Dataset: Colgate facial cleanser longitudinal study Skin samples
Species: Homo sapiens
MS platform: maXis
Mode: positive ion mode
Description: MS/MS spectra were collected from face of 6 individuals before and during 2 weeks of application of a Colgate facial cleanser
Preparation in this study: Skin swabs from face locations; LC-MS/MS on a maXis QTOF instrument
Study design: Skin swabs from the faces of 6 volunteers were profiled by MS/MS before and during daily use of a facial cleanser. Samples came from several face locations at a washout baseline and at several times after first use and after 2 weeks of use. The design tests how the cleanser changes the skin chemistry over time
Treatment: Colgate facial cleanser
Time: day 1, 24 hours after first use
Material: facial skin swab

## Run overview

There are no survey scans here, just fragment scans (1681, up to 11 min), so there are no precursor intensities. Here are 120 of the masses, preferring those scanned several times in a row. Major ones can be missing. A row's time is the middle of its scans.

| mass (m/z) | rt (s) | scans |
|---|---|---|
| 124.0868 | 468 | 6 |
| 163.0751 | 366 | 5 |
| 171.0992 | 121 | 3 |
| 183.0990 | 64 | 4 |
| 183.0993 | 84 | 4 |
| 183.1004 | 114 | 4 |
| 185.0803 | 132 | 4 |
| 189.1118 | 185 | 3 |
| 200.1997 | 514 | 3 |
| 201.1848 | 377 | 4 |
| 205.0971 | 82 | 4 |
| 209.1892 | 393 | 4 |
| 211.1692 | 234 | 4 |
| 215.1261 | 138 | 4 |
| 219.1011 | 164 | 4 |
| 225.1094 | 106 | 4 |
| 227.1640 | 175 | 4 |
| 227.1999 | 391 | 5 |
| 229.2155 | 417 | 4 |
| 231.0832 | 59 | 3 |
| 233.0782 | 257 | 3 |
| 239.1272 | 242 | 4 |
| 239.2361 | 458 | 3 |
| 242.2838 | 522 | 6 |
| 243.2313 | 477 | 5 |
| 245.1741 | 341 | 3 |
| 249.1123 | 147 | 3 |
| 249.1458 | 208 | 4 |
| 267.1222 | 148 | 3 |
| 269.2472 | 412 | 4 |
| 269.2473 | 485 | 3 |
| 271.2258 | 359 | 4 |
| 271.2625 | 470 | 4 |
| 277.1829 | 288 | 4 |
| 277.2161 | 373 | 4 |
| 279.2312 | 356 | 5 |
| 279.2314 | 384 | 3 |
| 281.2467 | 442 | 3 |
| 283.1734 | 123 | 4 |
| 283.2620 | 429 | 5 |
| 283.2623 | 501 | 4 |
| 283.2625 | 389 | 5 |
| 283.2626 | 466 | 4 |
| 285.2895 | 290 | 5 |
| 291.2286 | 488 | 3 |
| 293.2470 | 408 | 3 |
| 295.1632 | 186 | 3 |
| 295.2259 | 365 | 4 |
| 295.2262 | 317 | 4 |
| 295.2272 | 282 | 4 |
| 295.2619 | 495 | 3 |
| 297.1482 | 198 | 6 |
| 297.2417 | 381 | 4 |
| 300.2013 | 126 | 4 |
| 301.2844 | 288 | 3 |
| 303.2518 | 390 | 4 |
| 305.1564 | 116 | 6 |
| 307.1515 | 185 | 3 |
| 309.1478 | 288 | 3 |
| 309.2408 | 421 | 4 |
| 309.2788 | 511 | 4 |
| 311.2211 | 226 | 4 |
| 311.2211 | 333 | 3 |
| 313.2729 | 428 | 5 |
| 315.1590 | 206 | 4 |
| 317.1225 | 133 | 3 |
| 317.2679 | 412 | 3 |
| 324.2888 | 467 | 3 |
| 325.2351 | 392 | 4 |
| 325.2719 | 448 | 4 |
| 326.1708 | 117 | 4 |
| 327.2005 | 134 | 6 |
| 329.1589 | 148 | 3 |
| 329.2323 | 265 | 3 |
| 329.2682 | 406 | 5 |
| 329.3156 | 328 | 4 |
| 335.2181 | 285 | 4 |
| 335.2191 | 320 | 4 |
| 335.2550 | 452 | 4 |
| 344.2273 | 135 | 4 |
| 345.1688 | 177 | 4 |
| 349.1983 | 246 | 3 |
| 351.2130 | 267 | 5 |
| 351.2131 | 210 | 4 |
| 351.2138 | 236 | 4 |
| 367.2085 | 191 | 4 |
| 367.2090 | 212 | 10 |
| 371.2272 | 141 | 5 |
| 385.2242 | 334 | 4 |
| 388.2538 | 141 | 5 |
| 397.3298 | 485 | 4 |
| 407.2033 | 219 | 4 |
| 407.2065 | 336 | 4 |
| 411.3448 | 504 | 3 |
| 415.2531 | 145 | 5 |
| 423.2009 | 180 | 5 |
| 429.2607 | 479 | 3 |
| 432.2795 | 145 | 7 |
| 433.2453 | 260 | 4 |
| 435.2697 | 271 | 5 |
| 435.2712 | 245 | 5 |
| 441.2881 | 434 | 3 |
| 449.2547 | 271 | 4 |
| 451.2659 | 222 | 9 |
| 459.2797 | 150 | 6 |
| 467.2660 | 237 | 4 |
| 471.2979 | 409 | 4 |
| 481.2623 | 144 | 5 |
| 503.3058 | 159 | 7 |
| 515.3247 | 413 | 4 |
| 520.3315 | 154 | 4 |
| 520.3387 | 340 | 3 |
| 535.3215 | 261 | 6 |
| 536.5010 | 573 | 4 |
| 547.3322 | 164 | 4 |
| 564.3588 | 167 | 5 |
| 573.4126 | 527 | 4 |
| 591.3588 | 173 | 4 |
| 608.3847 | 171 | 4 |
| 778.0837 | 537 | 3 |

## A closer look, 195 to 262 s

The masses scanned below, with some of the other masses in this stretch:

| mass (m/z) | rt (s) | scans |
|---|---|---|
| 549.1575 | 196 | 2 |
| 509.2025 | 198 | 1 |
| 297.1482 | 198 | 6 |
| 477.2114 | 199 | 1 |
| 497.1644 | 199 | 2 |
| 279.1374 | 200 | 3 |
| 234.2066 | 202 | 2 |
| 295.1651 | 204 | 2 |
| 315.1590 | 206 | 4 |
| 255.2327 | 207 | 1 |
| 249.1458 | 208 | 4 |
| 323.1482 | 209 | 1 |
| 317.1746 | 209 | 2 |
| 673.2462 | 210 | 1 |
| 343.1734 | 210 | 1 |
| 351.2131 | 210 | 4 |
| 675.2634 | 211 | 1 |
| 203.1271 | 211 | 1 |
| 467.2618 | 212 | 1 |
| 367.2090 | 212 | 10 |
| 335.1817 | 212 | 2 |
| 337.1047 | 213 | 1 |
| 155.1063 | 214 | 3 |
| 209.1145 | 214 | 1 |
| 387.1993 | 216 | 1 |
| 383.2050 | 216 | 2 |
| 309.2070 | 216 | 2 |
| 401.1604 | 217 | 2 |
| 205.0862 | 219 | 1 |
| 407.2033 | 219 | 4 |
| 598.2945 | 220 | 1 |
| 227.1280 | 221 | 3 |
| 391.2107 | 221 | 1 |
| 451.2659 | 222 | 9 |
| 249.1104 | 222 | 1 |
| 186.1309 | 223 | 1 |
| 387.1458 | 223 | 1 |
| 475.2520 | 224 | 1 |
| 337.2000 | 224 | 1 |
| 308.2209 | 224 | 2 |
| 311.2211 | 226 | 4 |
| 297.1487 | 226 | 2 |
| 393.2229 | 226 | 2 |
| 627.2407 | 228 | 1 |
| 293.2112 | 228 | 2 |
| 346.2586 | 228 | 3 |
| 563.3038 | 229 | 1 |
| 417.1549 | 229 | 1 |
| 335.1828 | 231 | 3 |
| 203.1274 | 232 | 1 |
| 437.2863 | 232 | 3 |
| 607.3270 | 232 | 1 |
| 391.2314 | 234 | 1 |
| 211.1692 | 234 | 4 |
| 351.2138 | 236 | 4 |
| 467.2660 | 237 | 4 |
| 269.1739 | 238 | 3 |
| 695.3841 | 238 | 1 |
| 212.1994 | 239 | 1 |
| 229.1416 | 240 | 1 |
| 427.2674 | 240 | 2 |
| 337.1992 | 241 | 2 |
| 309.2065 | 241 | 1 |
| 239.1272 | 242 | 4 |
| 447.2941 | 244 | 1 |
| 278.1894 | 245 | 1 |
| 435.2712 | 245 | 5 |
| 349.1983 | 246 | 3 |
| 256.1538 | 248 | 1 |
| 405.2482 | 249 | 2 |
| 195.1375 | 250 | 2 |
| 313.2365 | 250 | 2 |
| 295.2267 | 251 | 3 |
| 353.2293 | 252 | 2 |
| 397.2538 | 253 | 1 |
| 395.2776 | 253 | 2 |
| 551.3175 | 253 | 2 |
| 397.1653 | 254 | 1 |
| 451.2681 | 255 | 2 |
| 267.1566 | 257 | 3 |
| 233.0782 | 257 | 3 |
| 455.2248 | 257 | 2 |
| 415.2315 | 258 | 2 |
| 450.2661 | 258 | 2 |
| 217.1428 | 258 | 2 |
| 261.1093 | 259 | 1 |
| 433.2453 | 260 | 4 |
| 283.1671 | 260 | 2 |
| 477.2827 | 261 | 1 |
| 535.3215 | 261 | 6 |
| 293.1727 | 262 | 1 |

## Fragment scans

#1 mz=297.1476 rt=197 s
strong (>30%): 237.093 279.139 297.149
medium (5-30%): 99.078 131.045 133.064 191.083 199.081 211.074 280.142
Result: The ion is C19H21O3+. May be an in-source fragment. Confidence 0.98.
Annotated peaks: 297.149 C19H21O3+ precursor | 279.139 C19H19O2+ loss of H2O | 211.074 C14H11O2+ loss of C5H10O | 133.064 C9H9O+ loss of C10H12O2

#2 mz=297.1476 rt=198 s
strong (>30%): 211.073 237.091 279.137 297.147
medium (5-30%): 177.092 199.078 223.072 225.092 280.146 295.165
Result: The ion is C19H21O3+. May be an in-source fragment. Confidence 0.98.
Annotated peaks: 297.147 C19H21O3+ precursor | 279.137 C19H19O2+ loss of H2O | 237.091 C16H13O2+ loss of C3H8O | 211.073 C14H11O2+ loss of C5H10O

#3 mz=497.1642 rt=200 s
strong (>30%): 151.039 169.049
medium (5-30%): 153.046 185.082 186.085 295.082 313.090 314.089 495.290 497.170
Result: Likely formula C23H28O12 ([M+H]+, ion C23H29O12+). Confidence 0.82. Likely class: Tannins.
Chance of each structure for C23H28O12 [M+H]+: COc1cc(C(=O)OCC2OC(Oc3cc(OC)c(OC)c(OC)c3)C(O)C(O)C2O)ccc1O (0.15) | something else (0.85)
Annotated peaks: 313.090 C14H17O8+ loss of C9H12O4 | 295.082 C14H15O7+ | 169.049 C8H9O4+ | 151.039 C8H7O3+

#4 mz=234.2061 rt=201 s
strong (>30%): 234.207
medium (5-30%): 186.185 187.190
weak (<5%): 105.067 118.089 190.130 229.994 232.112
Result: Likely formula C12H27NO3 ([M+H]+, ion C12H28NO3+). A better scan would help confirm this. Confidence 0.77.
Chance of each structure for C12H27NO3 [M+H]+: N,N-bis(2-hydroxyethyl)octan-1-amine oxide, CCCCCCCC[N+]([O-])(CCO)CCO (0.41) | something else (0.59)
Annotated peaks: 234.207 C12H28NO3+ precursor | 186.185 C11H24NO+ loss of CH4O2

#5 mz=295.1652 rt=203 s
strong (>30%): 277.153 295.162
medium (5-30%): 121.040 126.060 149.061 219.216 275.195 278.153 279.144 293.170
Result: Tentative composition C15H23N2O4+. Confidence 0.60.
Annotated peaks: 295.162 C15H23N2O4+ precursor | 277.153 C15H21N2O3+ loss of H2O | 121.040 C6H5N2O+ loss of C9H18O3

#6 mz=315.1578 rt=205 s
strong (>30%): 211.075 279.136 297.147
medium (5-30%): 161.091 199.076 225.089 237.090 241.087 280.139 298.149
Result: [M+H]+ of C19H22O4; a weak lead is Oc1ccc2cc1Oc1ccc(cc1)CCC(O)CC(O)CC2 or something close to it. Confidence 0.51.
Chance of each structure for C19H22O4 [M+H]+: Oc1ccc2cc1Oc1ccc(cc1)CCC(O)CC(O)CC2 (0.27) | Oc1ccc2cc1Oc1ccc(cc1)CCCCC(O)C(O)C2 (in silico) (0.04) | Oc1ccc2cc1Oc1ccc(cc1)C(O)CCCC(O)CC2 (0.04) | Oc1ccc2cc1Oc1ccc(cc1)C(O)CC(O)CCCC2 (0.03) | something else (0.62)
Annotated peaks: 297.147 C19H21O3+ loss of H2O | 279.136 C19H19O2+ loss of 2 H2O | 241.087 C15H13O3+ loss of C4H10O | 237.090 C16H13O2+ | 225.089 C15H13O2+ loss of C4H10O2 | 211.075 C14H11O2+ loss of C5H12O2

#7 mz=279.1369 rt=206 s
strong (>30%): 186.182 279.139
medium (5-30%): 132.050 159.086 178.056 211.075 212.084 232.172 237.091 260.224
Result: Tentative composition C19H19O2+. A better scan would help confirm this.

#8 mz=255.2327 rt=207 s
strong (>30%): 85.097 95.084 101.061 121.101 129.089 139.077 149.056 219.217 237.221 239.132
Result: Tentative composition C16H31O2+. Much of the strong signal is not assigned to this ion.

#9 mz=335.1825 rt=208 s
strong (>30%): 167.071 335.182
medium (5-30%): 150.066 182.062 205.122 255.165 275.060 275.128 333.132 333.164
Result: Tentative composition C19H27O5+. A better scan would help confirm this.

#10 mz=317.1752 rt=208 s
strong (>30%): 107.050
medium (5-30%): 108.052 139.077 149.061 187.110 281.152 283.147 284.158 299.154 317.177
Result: Likely formula C19H24O4 ([M+H]+, ion C19H25O4+). Confidence 0.83.
Annotated peaks: 317.177 C19H25O4+ precursor | 281.152 C19H21O2+ loss of 2 H2O | 187.110 C13H15O+ loss of C6H10O3 | 107.050 C7H7O+

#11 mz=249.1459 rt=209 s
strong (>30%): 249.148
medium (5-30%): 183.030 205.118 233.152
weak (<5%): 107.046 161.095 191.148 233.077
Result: Tentatively Methyl dihydrojasmonate, CCCCCC1C(=O)CCC1CC(=O)OC (C13H22O3, [M+Na]+).

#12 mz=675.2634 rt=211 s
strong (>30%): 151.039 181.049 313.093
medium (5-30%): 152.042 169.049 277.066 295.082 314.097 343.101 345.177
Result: [M+H]+ of C34H42O14; a weak lead is COc1cc(CC(CO)C(CO)Cc2ccc(OC3OC(COC(=O)c4ccc(O)c(OC)c4)C(O)C(O)C3O)c(OC)c2)ccc1O or something close to it. Confidence 0.55. Likely class: Lignan glycosides.
Annotated peaks: 345.177 C13H29O10+ | 343.101 C15H19O9+ | 313.093 C14H17O8+ | 295.082 C14H15O7+ | 181.049 C9H9O4+ | 169.049 C8H9O4+ | 151.039 C8H7O3+

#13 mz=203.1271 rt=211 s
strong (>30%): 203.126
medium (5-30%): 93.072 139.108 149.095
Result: The ion is C10H19O4+.

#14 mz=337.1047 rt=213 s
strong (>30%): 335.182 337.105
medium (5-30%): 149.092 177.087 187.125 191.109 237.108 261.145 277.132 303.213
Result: Tentative composition C18H18NaO5+. This ion alone may not settle the call. Much of the strong signal is not assigned to this ion.

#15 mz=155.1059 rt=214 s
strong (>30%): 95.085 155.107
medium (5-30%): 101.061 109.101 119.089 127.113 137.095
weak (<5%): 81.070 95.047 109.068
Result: Likely formula C9H14O2 ([M+H]+, ion C9H15O2+). A better scan would help confirm this. Confidence 0.92.
Chance of each structure for C9H14O2 [M+H]+: Octahydrocoumarin, trans-(-)-, O=C1CCC2CCCCC2O1 (0.30) | 5-pent-1-enyloxolan-2-one, CCCC=CC1CCC(=O)O1 (0.16) | 5-(3-methylbut-1-enyl)oxolan-2-one, CC(C)C=CC1CCC(=O)O1 (0.04) | 5-(2,2-dimethylcyclopropyl)oxolan-2-one, CC1(C)CC1C1CCC(=O)O1 (0.03) | something else (0.47)
Annotated peaks: 155.107 C9H15O2+ precursor | 137.095 C9H13O+ loss of H2O | 127.113 C8H15O+ loss of CO | 109.101 C8H13+ loss of CH2O2 | 95.085 C7H11+ loss of C2H4O2 | 81.070 C6H9+ loss of C3H6O2

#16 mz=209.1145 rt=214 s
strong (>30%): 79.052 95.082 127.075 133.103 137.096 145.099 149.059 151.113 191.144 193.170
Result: Losses from the precursor: CH2O2 + H2O to 145.099. Formula: undetermined. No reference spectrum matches.

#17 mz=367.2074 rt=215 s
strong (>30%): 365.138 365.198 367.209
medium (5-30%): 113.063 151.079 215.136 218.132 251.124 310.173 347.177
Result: Tentative composition C20H31O6+. A better scan would help confirm this. Much of the strong signal is not assigned to this ion.

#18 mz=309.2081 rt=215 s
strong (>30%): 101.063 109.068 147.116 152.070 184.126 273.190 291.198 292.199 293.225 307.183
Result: Tentative composition C18H29O4+. A better scan would help confirm this. Much of the strong signal is not assigned to this ion.

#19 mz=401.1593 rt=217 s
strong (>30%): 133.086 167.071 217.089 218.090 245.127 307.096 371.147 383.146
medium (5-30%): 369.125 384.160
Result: The ion is C22H25O7+. A better scan would help confirm this. Much of the strong signal is not assigned to this ion.

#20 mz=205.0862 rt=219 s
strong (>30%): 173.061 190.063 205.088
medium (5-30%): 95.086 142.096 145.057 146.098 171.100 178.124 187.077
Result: Losses from the precursor: H2O to 187.077, CH4O to 173.061. By mass alone: 95.086 C7H11+. Tentative formulas, best first: C12H13O3+, score 0.95. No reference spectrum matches.

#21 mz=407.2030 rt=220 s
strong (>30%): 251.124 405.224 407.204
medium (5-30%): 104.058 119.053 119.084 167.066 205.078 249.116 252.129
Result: Tentative composition C22H31O7+. A better scan would help confirm this. Much of the strong signal is not assigned to this ion.

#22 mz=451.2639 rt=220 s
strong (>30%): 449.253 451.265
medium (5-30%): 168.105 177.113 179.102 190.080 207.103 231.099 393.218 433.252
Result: Losses from the precursor: H2O to 433.252. Formula: undetermined. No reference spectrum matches.

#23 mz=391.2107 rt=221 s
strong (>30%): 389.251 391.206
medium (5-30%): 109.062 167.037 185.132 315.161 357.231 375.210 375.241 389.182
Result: Tentative composition C20H32NaO6+. A better scan would help confirm this.

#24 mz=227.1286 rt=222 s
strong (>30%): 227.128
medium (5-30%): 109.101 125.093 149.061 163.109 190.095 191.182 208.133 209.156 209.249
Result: The ion is C12H19O4+. A better scan would help confirm this.

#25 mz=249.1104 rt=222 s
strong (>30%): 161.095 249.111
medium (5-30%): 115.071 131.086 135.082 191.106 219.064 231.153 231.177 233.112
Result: Tentative composition C12H18NaO4+. A better scan would help confirm this.

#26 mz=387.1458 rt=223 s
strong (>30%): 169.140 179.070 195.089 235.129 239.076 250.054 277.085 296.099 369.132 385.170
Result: Tentative composition C21H23O7+. A better scan would help confirm this. Much of the strong signal is not assigned to this ion.

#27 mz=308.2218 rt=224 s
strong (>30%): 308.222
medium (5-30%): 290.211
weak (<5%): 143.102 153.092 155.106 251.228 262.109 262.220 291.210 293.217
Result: Likely formula C18H29NO3 ([M+H]+, ion C18H30NO3+).

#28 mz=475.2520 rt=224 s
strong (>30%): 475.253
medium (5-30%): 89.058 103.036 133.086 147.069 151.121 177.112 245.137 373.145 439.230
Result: Tentative composition C21H40NaO10+. This ion alone may not settle the call.

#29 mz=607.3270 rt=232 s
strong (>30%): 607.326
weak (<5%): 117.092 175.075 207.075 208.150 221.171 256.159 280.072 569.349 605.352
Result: The ion is C27H52NaO13+. This ion alone may not settle the call.

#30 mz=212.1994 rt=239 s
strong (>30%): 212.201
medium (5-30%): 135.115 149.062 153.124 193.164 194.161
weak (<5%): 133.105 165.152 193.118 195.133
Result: Tentative composition C13H26NO+. A better scan would help confirm this.

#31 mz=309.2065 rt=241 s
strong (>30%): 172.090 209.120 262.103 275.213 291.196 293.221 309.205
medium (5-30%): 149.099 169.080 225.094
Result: Tentative composition C18H29O4+. A better scan would help confirm this. Much of the strong signal is not assigned to this ion.

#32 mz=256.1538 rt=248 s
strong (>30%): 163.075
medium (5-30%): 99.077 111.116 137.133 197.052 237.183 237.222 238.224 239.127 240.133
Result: Tentative composition C13H22NO4+. A better scan would help confirm this. Confidence 0.82.
Annotated peaks: 239.127 C13H19O4+ loss of NH3 | 163.075 C10H11O2+ | 137.133 C10H17+ loss of C3H5NO4 | 111.116 C8H15+ loss of C5H7NO4

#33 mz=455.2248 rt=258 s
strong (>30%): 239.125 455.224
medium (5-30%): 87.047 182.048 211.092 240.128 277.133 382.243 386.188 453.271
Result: Tentative composition C21H36NaO9+.
Annotated peaks: 455.224 C21H36NaO9+ precursor | 211.092 C9H16NaO4+

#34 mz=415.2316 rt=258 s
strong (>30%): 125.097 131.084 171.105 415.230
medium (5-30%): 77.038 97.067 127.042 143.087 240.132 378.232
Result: The ion is C21H35O8+. May be an in-source fragment. Much of the strong signal is not assigned to this ion.

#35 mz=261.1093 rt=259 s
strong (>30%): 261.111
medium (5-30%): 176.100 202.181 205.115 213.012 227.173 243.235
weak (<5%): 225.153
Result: The ion is C13H18NaO4+. A better scan would help confirm this.

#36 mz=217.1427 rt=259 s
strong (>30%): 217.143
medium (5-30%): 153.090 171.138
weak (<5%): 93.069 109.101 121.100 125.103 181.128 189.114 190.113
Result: Likely formula C11H20O4 ([M+H]+, ion C11H21O4+). Confidence 0.89.
Chance of each structure for C11H20O4 [M+H]+: azelaic acid monoethyl ester, CCOC(=O)CCCCCCCC(=O)O (0.36) | something else (0.64)
Annotated peaks: 217.143 C11H21O4+ precursor | 171.138 C10H19O2+ loss of CH2O2 | 153.090 C9H13O2+ | 121.100 C9H13+ | 109.101 C8H13+ loss of C3H8O4 | 93.069 C7H9+

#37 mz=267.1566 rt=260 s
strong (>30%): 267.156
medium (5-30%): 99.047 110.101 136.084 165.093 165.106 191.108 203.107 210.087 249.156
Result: Tentative composition C15H23O4+. A better scan would help confirm this.

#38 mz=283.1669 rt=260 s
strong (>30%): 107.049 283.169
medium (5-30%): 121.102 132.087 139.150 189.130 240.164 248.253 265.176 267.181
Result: Tentative composition C19H23O2+. A better scan would help confirm this.

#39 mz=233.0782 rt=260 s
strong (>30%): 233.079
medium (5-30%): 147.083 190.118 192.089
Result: Tentative composition C11H14NaO4+. A better scan would help confirm this.

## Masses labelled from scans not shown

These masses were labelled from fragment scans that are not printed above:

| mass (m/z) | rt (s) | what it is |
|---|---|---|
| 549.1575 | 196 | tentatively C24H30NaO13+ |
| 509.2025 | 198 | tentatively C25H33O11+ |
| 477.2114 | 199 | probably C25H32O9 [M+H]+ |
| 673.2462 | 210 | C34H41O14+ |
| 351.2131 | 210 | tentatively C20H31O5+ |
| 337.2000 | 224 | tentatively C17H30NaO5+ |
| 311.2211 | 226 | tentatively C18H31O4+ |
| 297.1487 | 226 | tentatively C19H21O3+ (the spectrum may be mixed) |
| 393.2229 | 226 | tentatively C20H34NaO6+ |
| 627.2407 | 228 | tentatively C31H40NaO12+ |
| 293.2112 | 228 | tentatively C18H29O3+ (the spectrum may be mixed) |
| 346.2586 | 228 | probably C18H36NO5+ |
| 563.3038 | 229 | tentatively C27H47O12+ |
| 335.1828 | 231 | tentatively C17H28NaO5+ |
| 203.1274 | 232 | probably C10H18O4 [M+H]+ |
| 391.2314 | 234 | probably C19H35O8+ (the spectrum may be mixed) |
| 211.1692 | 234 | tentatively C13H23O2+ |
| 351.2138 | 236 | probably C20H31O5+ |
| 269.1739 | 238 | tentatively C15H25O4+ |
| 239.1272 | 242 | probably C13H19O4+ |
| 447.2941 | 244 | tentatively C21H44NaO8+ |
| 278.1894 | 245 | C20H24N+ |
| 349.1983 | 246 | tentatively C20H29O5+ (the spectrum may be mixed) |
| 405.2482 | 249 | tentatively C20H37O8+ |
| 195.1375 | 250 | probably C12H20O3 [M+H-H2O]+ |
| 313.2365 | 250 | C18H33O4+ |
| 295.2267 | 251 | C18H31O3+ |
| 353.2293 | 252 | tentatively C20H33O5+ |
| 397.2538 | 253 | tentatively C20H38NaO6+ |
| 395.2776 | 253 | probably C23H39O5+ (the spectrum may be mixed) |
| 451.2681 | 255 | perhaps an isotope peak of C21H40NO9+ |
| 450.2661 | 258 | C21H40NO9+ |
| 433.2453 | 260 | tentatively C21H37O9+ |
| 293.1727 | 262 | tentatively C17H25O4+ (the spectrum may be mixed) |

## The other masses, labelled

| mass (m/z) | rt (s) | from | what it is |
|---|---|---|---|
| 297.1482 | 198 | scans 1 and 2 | C19H21O3+ |
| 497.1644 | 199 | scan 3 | probably C23H28O12 [M+H]+ |
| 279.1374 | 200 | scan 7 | tentatively C19H19O2+ |
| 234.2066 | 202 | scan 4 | probably C12H27NO3 [M+H]+ |
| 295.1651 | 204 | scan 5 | tentatively C15H23N2O4+ |
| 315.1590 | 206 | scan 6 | tentatively Oc1ccc2cc1Oc1ccc(cc1)CCC(O)CC(O)CC2 or an isomer, C19H22O4 [M+H]+ |
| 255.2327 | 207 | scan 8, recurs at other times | tentatively C16H31O2+ (the spectrum may be mixed) (perhaps background, or a peak's tail) |
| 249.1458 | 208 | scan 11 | tentatively Methyl dihydrojasmonate, C13H22O3 [M+Na]+ |
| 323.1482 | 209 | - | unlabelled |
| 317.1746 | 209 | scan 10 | probably C19H24O4 [M+H]+ |
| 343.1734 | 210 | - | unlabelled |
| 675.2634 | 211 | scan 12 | tentatively COc1cc(CC(CO)C(CO)Cc2ccc(OC3OC(COC(=O)c4ccc(O)c(OC)c4)C(O)C(O)C3O)c(OC)c2)ccc1O or an isomer, C34H42O14 [M+H]+ |
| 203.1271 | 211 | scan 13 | probably C10H19O4+ |
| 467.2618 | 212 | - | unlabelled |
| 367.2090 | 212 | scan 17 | tentatively C20H31O6+ (the spectrum may be mixed) |
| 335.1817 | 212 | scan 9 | tentatively C19H27O5+ |
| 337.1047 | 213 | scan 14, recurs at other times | tentatively C18H18NaO5+ (the spectrum may be mixed) (perhaps background, or a peak's tail) |
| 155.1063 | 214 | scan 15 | probably C9H14O2 [M+H]+ |
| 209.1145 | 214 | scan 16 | unlabelled |
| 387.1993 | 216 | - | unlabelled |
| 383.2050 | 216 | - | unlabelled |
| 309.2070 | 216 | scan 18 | tentatively C18H29O4+ (the spectrum may be mixed) |
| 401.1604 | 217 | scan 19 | probably C22H25O7+ (the spectrum may be mixed) |
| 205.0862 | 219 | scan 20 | unlabelled |
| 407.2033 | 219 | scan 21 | tentatively C22H31O7+ (the spectrum may be mixed) |
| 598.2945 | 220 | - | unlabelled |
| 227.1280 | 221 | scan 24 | probably C12H19O4+ |
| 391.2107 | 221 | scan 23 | tentatively C20H32NaO6+ |
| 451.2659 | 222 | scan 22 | unlabelled |
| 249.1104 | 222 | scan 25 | tentatively C12H18NaO4+ |
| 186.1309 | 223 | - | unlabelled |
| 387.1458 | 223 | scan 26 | tentatively C21H23O7+ (the spectrum may be mixed) |
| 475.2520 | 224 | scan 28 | tentatively C21H40NaO10+ |
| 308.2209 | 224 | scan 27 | probably C18H29NO3 [M+H]+ |
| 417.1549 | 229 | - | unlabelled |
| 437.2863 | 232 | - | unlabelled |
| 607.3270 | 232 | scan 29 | probably C27H52NaO13+ |
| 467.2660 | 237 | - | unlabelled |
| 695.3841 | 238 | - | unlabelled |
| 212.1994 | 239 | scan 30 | tentatively C13H26NO+ |
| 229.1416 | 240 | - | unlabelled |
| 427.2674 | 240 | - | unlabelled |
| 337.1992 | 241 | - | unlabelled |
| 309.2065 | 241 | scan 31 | tentatively C18H29O4+ (the spectrum may be mixed) |
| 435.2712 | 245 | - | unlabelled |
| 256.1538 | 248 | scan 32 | tentatively C13H22NO4+ |
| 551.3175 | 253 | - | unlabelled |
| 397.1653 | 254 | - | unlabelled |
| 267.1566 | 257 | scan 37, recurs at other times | tentatively C15H23O4+ (perhaps background, or a peak's tail) |
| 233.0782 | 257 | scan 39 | tentatively C11H14NaO4+ |
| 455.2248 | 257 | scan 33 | tentatively C21H36NaO9+ |
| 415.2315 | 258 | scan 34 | probably C21H35O8+ (the spectrum may be mixed) |
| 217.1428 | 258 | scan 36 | probably C11H20O4 [M+H]+ |
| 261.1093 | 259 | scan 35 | probably C13H18NaO4+ |
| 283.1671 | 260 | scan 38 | tentatively C19H23O2+ |
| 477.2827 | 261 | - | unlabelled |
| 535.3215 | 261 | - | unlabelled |